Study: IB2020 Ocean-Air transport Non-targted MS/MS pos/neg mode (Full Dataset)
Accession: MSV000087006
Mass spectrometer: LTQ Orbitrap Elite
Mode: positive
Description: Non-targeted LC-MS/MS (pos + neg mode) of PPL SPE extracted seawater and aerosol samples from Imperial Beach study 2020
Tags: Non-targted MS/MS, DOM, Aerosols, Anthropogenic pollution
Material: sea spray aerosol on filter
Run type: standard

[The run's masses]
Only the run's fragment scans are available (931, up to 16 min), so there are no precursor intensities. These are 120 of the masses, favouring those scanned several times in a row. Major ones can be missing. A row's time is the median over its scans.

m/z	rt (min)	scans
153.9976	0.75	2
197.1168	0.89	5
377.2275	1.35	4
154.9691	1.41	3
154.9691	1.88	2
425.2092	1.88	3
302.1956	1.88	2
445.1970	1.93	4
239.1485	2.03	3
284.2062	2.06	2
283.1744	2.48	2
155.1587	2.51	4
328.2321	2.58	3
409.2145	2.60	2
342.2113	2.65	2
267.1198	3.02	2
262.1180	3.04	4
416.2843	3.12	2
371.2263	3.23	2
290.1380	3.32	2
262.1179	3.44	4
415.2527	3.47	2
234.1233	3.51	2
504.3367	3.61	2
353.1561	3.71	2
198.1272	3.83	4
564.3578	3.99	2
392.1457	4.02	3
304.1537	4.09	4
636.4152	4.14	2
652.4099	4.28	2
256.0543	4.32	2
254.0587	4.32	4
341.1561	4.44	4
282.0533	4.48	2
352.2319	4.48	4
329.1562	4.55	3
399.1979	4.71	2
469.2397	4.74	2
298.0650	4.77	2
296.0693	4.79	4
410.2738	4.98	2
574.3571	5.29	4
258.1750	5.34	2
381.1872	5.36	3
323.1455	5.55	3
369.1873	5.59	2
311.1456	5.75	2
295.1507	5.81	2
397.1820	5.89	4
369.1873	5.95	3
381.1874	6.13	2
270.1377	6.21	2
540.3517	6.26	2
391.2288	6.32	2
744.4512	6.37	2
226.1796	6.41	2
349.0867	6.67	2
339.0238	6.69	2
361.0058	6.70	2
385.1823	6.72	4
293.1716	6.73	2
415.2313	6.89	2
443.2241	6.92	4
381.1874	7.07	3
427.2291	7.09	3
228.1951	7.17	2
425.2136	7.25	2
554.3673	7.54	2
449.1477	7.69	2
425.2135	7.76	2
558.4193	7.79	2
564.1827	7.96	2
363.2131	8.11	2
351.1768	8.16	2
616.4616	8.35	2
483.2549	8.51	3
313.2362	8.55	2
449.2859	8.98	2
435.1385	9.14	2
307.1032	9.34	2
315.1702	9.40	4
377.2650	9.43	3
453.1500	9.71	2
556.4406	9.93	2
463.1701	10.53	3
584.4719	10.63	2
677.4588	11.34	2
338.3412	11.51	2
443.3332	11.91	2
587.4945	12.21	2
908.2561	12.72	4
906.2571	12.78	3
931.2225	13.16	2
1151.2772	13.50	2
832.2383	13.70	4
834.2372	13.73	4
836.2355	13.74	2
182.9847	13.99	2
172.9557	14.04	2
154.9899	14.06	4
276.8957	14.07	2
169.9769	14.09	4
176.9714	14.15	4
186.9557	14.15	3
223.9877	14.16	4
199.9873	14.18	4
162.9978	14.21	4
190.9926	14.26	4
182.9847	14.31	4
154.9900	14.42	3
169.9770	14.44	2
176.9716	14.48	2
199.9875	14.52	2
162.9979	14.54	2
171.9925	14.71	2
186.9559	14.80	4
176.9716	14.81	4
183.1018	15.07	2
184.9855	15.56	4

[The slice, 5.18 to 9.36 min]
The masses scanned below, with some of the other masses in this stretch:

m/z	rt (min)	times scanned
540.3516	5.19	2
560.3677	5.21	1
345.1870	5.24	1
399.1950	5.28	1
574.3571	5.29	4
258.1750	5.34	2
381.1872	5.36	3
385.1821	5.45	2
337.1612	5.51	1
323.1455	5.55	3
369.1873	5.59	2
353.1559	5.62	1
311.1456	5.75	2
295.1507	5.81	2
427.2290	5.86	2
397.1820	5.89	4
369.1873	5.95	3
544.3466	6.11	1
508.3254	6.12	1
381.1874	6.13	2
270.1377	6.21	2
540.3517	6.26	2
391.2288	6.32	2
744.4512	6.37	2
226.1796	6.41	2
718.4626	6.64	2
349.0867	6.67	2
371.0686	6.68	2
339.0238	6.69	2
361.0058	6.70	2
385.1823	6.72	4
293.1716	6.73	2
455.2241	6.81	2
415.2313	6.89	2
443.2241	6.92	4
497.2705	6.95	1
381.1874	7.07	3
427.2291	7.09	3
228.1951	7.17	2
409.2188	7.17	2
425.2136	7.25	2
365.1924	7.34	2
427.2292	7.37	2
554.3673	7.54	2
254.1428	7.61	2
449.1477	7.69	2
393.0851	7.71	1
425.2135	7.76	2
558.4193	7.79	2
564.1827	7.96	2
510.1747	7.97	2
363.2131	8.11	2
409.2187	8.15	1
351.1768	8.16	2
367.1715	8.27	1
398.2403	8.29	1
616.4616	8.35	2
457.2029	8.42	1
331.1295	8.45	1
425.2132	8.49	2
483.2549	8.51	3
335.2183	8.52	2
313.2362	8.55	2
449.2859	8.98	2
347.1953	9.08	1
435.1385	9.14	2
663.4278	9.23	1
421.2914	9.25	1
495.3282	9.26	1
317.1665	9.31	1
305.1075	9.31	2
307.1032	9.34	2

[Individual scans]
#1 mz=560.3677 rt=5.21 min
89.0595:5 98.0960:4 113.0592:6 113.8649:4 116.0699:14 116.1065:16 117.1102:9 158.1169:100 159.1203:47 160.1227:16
Fragments with one fitting formula: 158.1169 C8H16NO2+, 116.1065 C6H14NO+, 116.0699 C5H10NO2+, 113.0592 C6H9O2+, 89.0595 C4H9O2+. No formula scored well. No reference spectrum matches.

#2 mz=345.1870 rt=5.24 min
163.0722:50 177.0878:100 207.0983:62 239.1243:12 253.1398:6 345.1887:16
Best ion formula, uncertain: C15H30NaO7+. This scan alone may not settle the call. Estimated probability 0.67.
Peak assignments: 239.1243 = C11H20NaO4+; 253.1398 = C12H22NaO4+; 345.1887 = C15H30NaO7+ (precursor)

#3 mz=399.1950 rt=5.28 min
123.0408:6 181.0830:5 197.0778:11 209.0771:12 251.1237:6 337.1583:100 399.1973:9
[M+Na]+ of C14H28N6O6, probably COCN(CO)c1nc(N(COC)COC)nc(N(COC)COC)n1. Estimated probability 0.77.
Peak assignments: 337.1583 = C12H22N6NaO4+; 399.1973 = C14H28N6NaO6+ (precursor)
Possible structures for C14H28N6O6 [M+Na]+ (probability): COCN(CO)c1nc(N(COC)COC)nc(N(COC)COC)n1 77%; something else 23%

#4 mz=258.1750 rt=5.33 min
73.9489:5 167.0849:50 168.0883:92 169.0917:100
Best ion formula, uncertain: C17H22NO+. What was isolated is the M+2 isotope of that ion.

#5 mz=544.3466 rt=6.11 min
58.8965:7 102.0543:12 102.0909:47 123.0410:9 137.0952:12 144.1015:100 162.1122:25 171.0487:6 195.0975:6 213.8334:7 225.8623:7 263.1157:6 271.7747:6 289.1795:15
C28H50NO9+; most likely C28H49NO9 as [M+H]+. No structure assigned. Estimated probability 0.91. Class: Organooxygen compounds. This scan alone may not settle the call.
Peak assignments: 102.0543 = C4H8NO2+; 102.0909 = C5H12NO+; 137.0952 = C9H13O+; 144.1015 = C7H14NO2+; 162.1122 = C7H16NO3+; 171.0487 = C4H11O7+; 289.1795 = C18H25O3+
Possible structures for C28H49NO9 [M+H]+ (probability): CCC(O)C(C)(O)C1OC(=O)C(C)C(O)C(C)C(OC2OC(C)CC(NC)C2O)C2(C)CC(C)=C(O2)C1C 10%; CCC1OC(=O)C(C)C(O)C(C)C(OC2OC(C)CC(NC)C2O)C2(C)CC(C)C3(O2)OC1(C)C(O)C3C (in silico) 6%; CCC1OC(=O)C(C)C(O)C(C)C(OC2OC(C)CC(NC)C2O)C2(C)CC(C)=C(O2)C(C)C(O)C1(C)O (in silico) 4%; something else 80%

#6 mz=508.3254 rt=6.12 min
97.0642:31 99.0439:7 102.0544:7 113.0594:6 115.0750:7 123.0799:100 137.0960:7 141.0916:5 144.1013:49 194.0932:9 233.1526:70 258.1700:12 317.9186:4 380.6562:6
Best ion formula, uncertain: C28H46NO7+. Estimated probability 0.83.
Peak assignments: 97.0642 = C6H9O+; 99.0439 = C5H7O2+; 102.0544 = C4H8NO2+; 113.0594 = C6H9O2+; 115.0750 = C6H11O2+; 123.0799 = C8H11O+; 137.0960 = C9H13O+; 144.1013 = C7H14NO2+; 233.1526 = C15H21O2+

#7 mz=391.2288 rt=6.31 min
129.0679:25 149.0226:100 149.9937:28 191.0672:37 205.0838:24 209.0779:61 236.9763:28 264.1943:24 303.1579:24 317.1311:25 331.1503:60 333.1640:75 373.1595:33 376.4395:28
Best ion formula, uncertain: C17H36NaO8+. Another ion of the same compound would help confirm this.

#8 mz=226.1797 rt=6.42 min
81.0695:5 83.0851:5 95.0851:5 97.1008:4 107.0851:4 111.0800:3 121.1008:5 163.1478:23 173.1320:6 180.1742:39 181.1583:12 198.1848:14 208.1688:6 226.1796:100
Ion formula C13H24NO2+; adduct and structure open. Estimated probability 1.00.
Peak assignments: 81.0695 = C6H9+; 83.0851 = C6H11+; 95.0851 = C7H11+; 97.1008 = C7H13+; 107.0851 = C8H11+; 111.0800 = C7H11O+; 121.1008 = C9H13+; 163.1478 = C12H19+; 173.1320 = C13H17+; 180.1742 = C12H22N+; 181.1583 = C12H21O+; 198.1848 = C12H24NO+; 208.1688 = C13H22NO+; 226.1796 = C13H24NO2+ (precursor)

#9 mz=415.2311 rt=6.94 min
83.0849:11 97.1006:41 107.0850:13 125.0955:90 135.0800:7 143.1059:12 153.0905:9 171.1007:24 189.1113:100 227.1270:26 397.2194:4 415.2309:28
Ion formula C21H35O8+; adduct and structure open. Estimated probability 0.96.
Peak assignments: 83.0849 = C6H11+; 97.1006 = C7H13+; 107.0850 = C8H11+; 125.0955 = C8H13O+; 135.0800 = C9H11O+; 143.1059 = C8H15O2+; 153.0905 = C9H13O2+; 171.1007 = C9H15O3+; 189.1113 = C9H17O4+; 227.1270 = C12H19O4+; 397.2194 = C21H33O7+; 415.2309 = C21H35O8+ (precursor)

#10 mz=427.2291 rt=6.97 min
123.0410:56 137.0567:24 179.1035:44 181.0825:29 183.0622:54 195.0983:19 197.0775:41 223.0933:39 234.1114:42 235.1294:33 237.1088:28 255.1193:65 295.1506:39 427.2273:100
C20H36NaO8+; most likely C20H36O8 as [M+Na]+. No structure assigned. Estimated probability 0.93.
Peak assignments: 123.0410 = C5H8NaO2+; 137.0567 = C6H10NaO2+; 179.1035 = C9H16NaO2+; 181.0825 = C8H14NaO3+; 183.0622 = C7H12NaO4+; 195.0983 = C9H16NaO3+; 197.0775 = C8H14NaO4+; 223.0933 = C10H16NaO4+; 235.1294 = C12H20NaO3+; 237.1088 = C11H18NaO4+; 255.1193 = C11H20NaO5+; 295.1506 = C14H24NaO5+; 427.2273 = C20H36NaO8+ (precursor)

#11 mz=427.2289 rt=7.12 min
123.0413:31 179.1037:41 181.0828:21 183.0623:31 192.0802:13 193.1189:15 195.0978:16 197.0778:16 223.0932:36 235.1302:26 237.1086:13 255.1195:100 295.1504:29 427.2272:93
C20H36NaO8+; most likely C20H36O8 as [M+Na]+. No structure assigned. Estimated probability 0.94.
Peak assignments: 123.0413 = C5H8NaO2+; 179.1037 = C9H16NaO2+; 181.0828 = C8H14NaO3+; 183.0623 = C7H12NaO4+; 193.1189 = C10H18NaO2+; 195.0978 = C9H16NaO3+; 197.0778 = C8H14NaO4+; 223.0932 = C10H16NaO4+; 235.1302 = C12H20NaO3+; 237.1086 = C11H18NaO4+; 255.1195 = C11H20NaO5+; 295.1504 = C14H24NaO5+; 427.2272 = C20H36NaO8+ (precursor)

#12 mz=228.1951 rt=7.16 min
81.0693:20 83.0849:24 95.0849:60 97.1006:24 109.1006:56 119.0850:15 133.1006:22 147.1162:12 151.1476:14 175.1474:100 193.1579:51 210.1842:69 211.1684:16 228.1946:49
Ion formula C13H26NO2+; adduct and structure open. Estimated probability 1.00.
Peak assignments: 81.0693 = C6H9+; 83.0849 = C6H11+; 95.0849 = C7H11+; 97.1006 = C7H13+; 109.1006 = C8H13+; 119.0850 = C9H11+; 133.1006 = C10H13+; 147.1162 = C11H15+; 151.1476 = C11H19+; 175.1474 = C13H19+; 193.1579 = C13H21O+; 210.1842 = C13H24NO+; 211.1684 = C13H23O2+; 228.1946 = C13H26NO2+ (precursor)

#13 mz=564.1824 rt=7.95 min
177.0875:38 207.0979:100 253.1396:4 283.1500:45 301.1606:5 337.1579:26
Ranked ion formulas (unconfirmed): C28H31NNaO10+ 0.71. Top candidate: [M+Na]+ of C28H31NO10. If C28H31NNaO10+: peaks explained: 337.1579 C25H21O+, 253.1396 C12H22NaO4+, 207.0979 C10H16NaO3+, 177.0875 C9H14NaO2+. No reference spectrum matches.

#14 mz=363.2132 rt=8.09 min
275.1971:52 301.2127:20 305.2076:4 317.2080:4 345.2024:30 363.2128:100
C19H32NaO5+; most likely C19H32O5 as [M+Na]+. No structure assigned. Estimated probability 0.79.
Peak assignments: 275.1971 = C16H28NaO2+; 301.2127 = C18H30NaO2+; 305.2076 = C17H30NaO3+; 317.2080 = C18H30NaO3+; 345.2024 = C19H30NaO4+; 363.2128 = C19H32NaO5+ (precursor)

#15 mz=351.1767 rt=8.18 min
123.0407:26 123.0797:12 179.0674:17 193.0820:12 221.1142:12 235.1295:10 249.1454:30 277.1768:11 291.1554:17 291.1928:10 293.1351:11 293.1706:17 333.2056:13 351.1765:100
Best ion formula, uncertain: C17H28NaO6+. Estimated probability 0.76.
Peak assignments: 123.0407 = C5H8NaO2+; 123.0797 = C8H11O+; 179.0674 = C8H12NaO3+; 193.0820 = C9H14NaO3+; 221.1142 = C11H18NaO3+; 235.1295 = C12H20NaO3+; 249.1454 = C13H22NaO3+; 277.1768 = C15H26NaO3+; 291.1554 = C15H24NaO4+; 293.1351 = C14H22NaO5+; 293.1706 = C15H26NaO4+; 351.1765 = C17H28NaO6+ (precursor)
Possible structures for C17H28O6 [M+Na]+ (probability): CCCCCCCCCCC(C(=O)O)C1(C(=O)O)CCC(=O)O1 22%; something else 78%

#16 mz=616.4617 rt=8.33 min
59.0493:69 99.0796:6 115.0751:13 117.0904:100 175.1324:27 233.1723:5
[M+NH4]+ of C30H62O11, probably PPG (10), CC(O)COC(C)COC(C)COC(C)COC(C)COC(C)COC(C)COC(C)COC(C)COC(C)CO. Estimated probability 0.80.
Peak assignments: 59.0493 = C3H7O+; 99.0796 = C6H11O+; 115.0751 = C6H11O2+; 117.0904 = C6H13O2+; 175.1324 = C9H19O3+
Possible structures for C30H62O11 [M+NH4]+ (probability): PPG (10), CC(O)COC(C)COC(C)COC(C)COC(C)COC(C)COC(C)COC(C)COC(C)COC(C)CO 80%; CC(O)COC(C)COC(C)COC(C)COC(C)COCC(C)OCC(C)OCC(C)OCC(C)OCC(C)O 6%; something else 14%

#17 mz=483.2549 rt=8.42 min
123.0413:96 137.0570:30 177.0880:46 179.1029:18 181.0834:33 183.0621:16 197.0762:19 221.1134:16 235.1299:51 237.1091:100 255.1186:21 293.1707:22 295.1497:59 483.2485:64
No formula scored well. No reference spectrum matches.

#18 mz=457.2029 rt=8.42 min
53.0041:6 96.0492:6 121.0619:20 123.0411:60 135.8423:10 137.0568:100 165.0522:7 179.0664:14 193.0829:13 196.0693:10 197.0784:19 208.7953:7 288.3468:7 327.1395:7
C20H34NaO10+; most likely C20H34O10 as [M+Na]+. No structure assigned. This scan alone may not settle the call. Estimated probability 0.80.
Peak assignments: 121.0619 = C6H10NaO+; 123.0411 = C5H8NaO2+; 137.0568 = C6H10NaO2+; 165.0522 = C7H10NaO3+; 179.0664 = C8H12NaO3+; 193.0829 = C9H14NaO3+; 197.0784 = C8H14NaO4+; 327.1395 = C14H24NaO7+

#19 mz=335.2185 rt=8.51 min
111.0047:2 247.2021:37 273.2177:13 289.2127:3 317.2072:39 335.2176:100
C18H32NaO4+; most likely C18H32O4 as [M+Na]+. No structure assigned. Estimated probability 0.99.
Peak assignments: 111.0047 = C3H4NaO3+; 247.2021 = C15H28NaO+; 273.2177 = C17H30NaO+; 289.2127 = C17H30NaO2+; 317.2072 = C18H30NaO3+; 335.2176 = C18H32NaO4+ (precursor)

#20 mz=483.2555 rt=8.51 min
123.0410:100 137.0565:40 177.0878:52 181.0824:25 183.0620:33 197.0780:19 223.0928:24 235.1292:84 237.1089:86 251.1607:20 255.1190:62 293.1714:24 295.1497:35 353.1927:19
Ranked ion formulas (unconfirmed): C23H40NaO9+ 0.31. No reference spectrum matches.

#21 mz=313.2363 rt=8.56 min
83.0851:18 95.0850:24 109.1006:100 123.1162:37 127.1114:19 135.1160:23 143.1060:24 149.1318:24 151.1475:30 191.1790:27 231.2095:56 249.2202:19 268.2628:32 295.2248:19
Appears at about the same time as scan 19, and together they fit one molecule, C18H32O4, as [M+Na]+ there and [M+H]+ here. The ion is then C18H33O4+.
Peak assignments: 83.0851 = C6H11+; 95.0850 = C7H11+; 109.1006 = C8H13+; 123.1162 = C9H15+; 127.1114 = C8H15O+; 135.1160 = C10H15+; 143.1060 = C8H15O2+; 149.1318 = C11H17+; 151.1475 = C11H19+; 191.1790 = C14H23+; 231.2095 = C17H27+; 249.2202 = C17H29O+; 295.2248 = C18H31O3+

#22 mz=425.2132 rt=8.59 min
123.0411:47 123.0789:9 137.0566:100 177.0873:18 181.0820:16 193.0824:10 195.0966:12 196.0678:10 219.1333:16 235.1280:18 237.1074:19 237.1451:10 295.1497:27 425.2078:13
C20H34NaO8+; most likely C20H34O8 as [M+Na]+. No structure assigned. Estimated probability 0.78.
Peak assignments: 123.0411 = C5H8NaO2+; 137.0566 = C6H10NaO2+; 177.0873 = C9H14NaO2+; 181.0820 = C8H14NaO3+; 193.0824 = C9H14NaO3+; 237.1451 = C12H22NaO3+; 295.1497 = C14H24NaO5+

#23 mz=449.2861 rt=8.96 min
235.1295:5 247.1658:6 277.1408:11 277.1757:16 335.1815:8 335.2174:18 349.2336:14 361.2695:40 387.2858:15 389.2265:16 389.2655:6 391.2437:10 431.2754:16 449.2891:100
Neutral losses: H2O to 431.2754, C2H4O2 to 389.2655. Ranked ion formulas (unconfirmed): C24H42NaO6+ 0.28. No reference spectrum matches.

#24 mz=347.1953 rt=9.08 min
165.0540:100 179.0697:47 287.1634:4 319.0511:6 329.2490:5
Ion formula C15H33NaO5P+; adduct and structure open. Another ion of the same compound would help confirm this.

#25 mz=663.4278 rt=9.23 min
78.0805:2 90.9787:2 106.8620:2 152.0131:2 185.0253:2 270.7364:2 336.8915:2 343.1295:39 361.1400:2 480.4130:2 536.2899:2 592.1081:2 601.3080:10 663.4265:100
Best ion formula, uncertain: C32H64NaO12+. Another ion of the same compound would help confirm this.

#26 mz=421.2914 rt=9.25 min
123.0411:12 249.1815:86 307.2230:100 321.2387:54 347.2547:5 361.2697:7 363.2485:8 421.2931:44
C23H42NaO5+; most likely C23H42O5 as [M+Na]+. No structure assigned. Estimated probability 0.73.
Peak assignments: 123.0411 = C5H8NaO2+; 249.1815 = C14H26NaO2+; 307.2230 = C17H32NaO3+; 321.2387 = C18H34NaO3+; 347.2547 = C20H36NaO3+; 361.2697 = C21H38NaO3+; 363.2485 = C20H36NaO4+; 421.2931 = C23H42NaO5+ (precursor)

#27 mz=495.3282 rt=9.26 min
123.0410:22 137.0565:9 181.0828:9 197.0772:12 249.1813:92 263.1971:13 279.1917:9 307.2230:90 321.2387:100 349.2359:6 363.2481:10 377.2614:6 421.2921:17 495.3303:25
Best ion formula, uncertain: C26H48NaO7+. Another ion of the same compound would help confirm this. Estimated probability 0.89.
Peak assignments: 123.0410 = C5H8NaO2+; 137.0565 = C6H10NaO2+; 181.0828 = C8H14NaO3+; 197.0772 = C8H14NaO4+; 249.1813 = C14H26NaO2+; 263.1971 = C15H28NaO2+; 279.1917 = C15H28NaO3+; 307.2230 = C17H32NaO3+; 321.2387 = C18H34NaO3+; 363.2481 = C20H36NaO4+; 495.3303 = C26H48NaO7+ (precursor)

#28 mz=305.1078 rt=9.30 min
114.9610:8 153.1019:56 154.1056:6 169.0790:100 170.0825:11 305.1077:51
[M+H]+ of C12H21N2O3PS: diazinon, CCOP(=S)(OCC)Oc1cc(C)nc(C(C)C)n1. Estimated probability 0.93.
Peak assignments: 114.9610 = H4O3PS+; 169.0790 = C8H13N2S+; 305.1077 = C12H22N2O3PS+ (precursor)
Possible structures for C12H21N2O3PS [M+H]+ (probability): diazinon, CCOP(=S)(OCC)Oc1cc(C)nc(C(C)C)n1 93%; something else 7%

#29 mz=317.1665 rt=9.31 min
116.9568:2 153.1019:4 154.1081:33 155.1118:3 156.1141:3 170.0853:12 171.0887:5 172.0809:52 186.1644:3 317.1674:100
Fragments with one fitting formula: 154.1081 C6H12N5+, 153.1019 C8H13N2O+. No formula scored well. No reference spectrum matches.

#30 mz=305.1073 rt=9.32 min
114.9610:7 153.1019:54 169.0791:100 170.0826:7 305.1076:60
[M+H]+ of C12H21N2O3PS: diazinon, CCOP(=S)(OCC)Oc1cc(C)nc(C(C)C)n1. Estimated probability 0.93. Class: Carboxylic acids and derivatives.
Peak assignments: 114.9610 = H4O3PS+; 169.0791 = C8H13N2S+; 305.1076 = C12H22N2O3PS+ (precursor)
Possible structures for C12H21N2O3PS [M+H]+ (probability): diazinon, CCOP(=S)(OCC)Oc1cc(C)nc(C(C)C)n1 93%; something else 7%

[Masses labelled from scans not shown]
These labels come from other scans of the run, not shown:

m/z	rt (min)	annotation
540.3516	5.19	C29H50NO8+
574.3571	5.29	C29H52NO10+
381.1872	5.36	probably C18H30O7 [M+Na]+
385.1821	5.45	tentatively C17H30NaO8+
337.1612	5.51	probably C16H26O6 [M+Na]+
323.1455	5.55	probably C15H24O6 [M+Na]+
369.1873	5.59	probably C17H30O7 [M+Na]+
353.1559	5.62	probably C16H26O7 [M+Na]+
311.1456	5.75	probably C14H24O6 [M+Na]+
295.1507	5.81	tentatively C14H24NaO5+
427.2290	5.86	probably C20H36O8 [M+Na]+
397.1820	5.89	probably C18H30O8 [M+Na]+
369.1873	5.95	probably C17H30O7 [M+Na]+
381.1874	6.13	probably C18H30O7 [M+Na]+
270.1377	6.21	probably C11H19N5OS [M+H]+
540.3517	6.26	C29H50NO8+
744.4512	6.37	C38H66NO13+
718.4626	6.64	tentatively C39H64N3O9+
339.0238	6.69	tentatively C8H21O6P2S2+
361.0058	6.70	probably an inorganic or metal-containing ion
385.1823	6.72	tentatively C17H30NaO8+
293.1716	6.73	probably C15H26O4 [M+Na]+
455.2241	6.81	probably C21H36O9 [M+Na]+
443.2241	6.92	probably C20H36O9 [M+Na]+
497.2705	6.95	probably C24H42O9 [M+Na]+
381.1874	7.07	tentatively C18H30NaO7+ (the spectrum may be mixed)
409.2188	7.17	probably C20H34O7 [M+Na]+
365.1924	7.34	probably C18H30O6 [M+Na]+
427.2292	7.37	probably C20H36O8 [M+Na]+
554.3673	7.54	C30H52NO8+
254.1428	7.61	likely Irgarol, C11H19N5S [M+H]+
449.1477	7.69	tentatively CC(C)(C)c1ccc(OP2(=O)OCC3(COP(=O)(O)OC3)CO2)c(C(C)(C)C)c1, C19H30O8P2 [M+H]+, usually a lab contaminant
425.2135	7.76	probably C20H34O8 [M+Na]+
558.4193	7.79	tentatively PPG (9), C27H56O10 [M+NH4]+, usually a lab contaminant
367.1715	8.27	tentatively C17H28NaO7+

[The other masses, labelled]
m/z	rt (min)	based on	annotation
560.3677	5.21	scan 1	unknown
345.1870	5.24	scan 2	tentatively C15H30NaO7+
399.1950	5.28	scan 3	likely COCN(CO)c1nc(N(COC)COC)nc(N(COC)COC)n1, C14H28N6O6 [M+Na]+, usually a lab contaminant
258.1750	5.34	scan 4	perhaps an isotope peak of C17H22NO+
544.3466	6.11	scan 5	probably C28H49NO9 [M+H]+
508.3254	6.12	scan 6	tentatively C28H46NO7+
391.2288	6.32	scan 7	tentatively C17H36NaO8+
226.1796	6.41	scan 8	C13H24NO2+
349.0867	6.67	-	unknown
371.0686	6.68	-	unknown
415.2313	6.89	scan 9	C21H35O8+
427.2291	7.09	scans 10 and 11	probably C20H36O8 [M+Na]+
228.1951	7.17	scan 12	C13H26NO2+
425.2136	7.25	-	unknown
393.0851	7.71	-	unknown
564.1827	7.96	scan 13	unknown
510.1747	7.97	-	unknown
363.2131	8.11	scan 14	probably C19H32O5 [M+Na]+
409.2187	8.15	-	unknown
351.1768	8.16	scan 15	tentatively C17H28NaO6+
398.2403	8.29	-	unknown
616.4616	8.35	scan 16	likely PPG (10), C30H62O11 [M+NH4]+, usually a lab contaminant
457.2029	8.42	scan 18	probably C20H34O10 [M+Na]+
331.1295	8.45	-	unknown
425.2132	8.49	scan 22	probably C20H34O8 [M+Na]+
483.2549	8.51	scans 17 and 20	unknown
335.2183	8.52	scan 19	probably C18H32O4 [M+Na]+
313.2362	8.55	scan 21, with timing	probably [M+H]+ of the molecule that gives 335.2183 (C18H32O4)
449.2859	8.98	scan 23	unknown
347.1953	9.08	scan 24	probably C15H33NaO5P+
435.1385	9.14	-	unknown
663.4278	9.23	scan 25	tentatively C32H64NaO12+
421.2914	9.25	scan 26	probably C23H42O5 [M+Na]+
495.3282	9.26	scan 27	tentatively C26H48NaO7+
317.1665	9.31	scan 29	unknown
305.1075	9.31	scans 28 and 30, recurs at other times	diazinon, C12H21N2O3PS [M+H]+ (perhaps background, or a peak's tail)
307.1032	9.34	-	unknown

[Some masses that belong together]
- At 8.52 min, 2 masses probably come from one molecule, C18H32O4: 335.2183 [M+Na]+ and 313.2362 [M+H]+.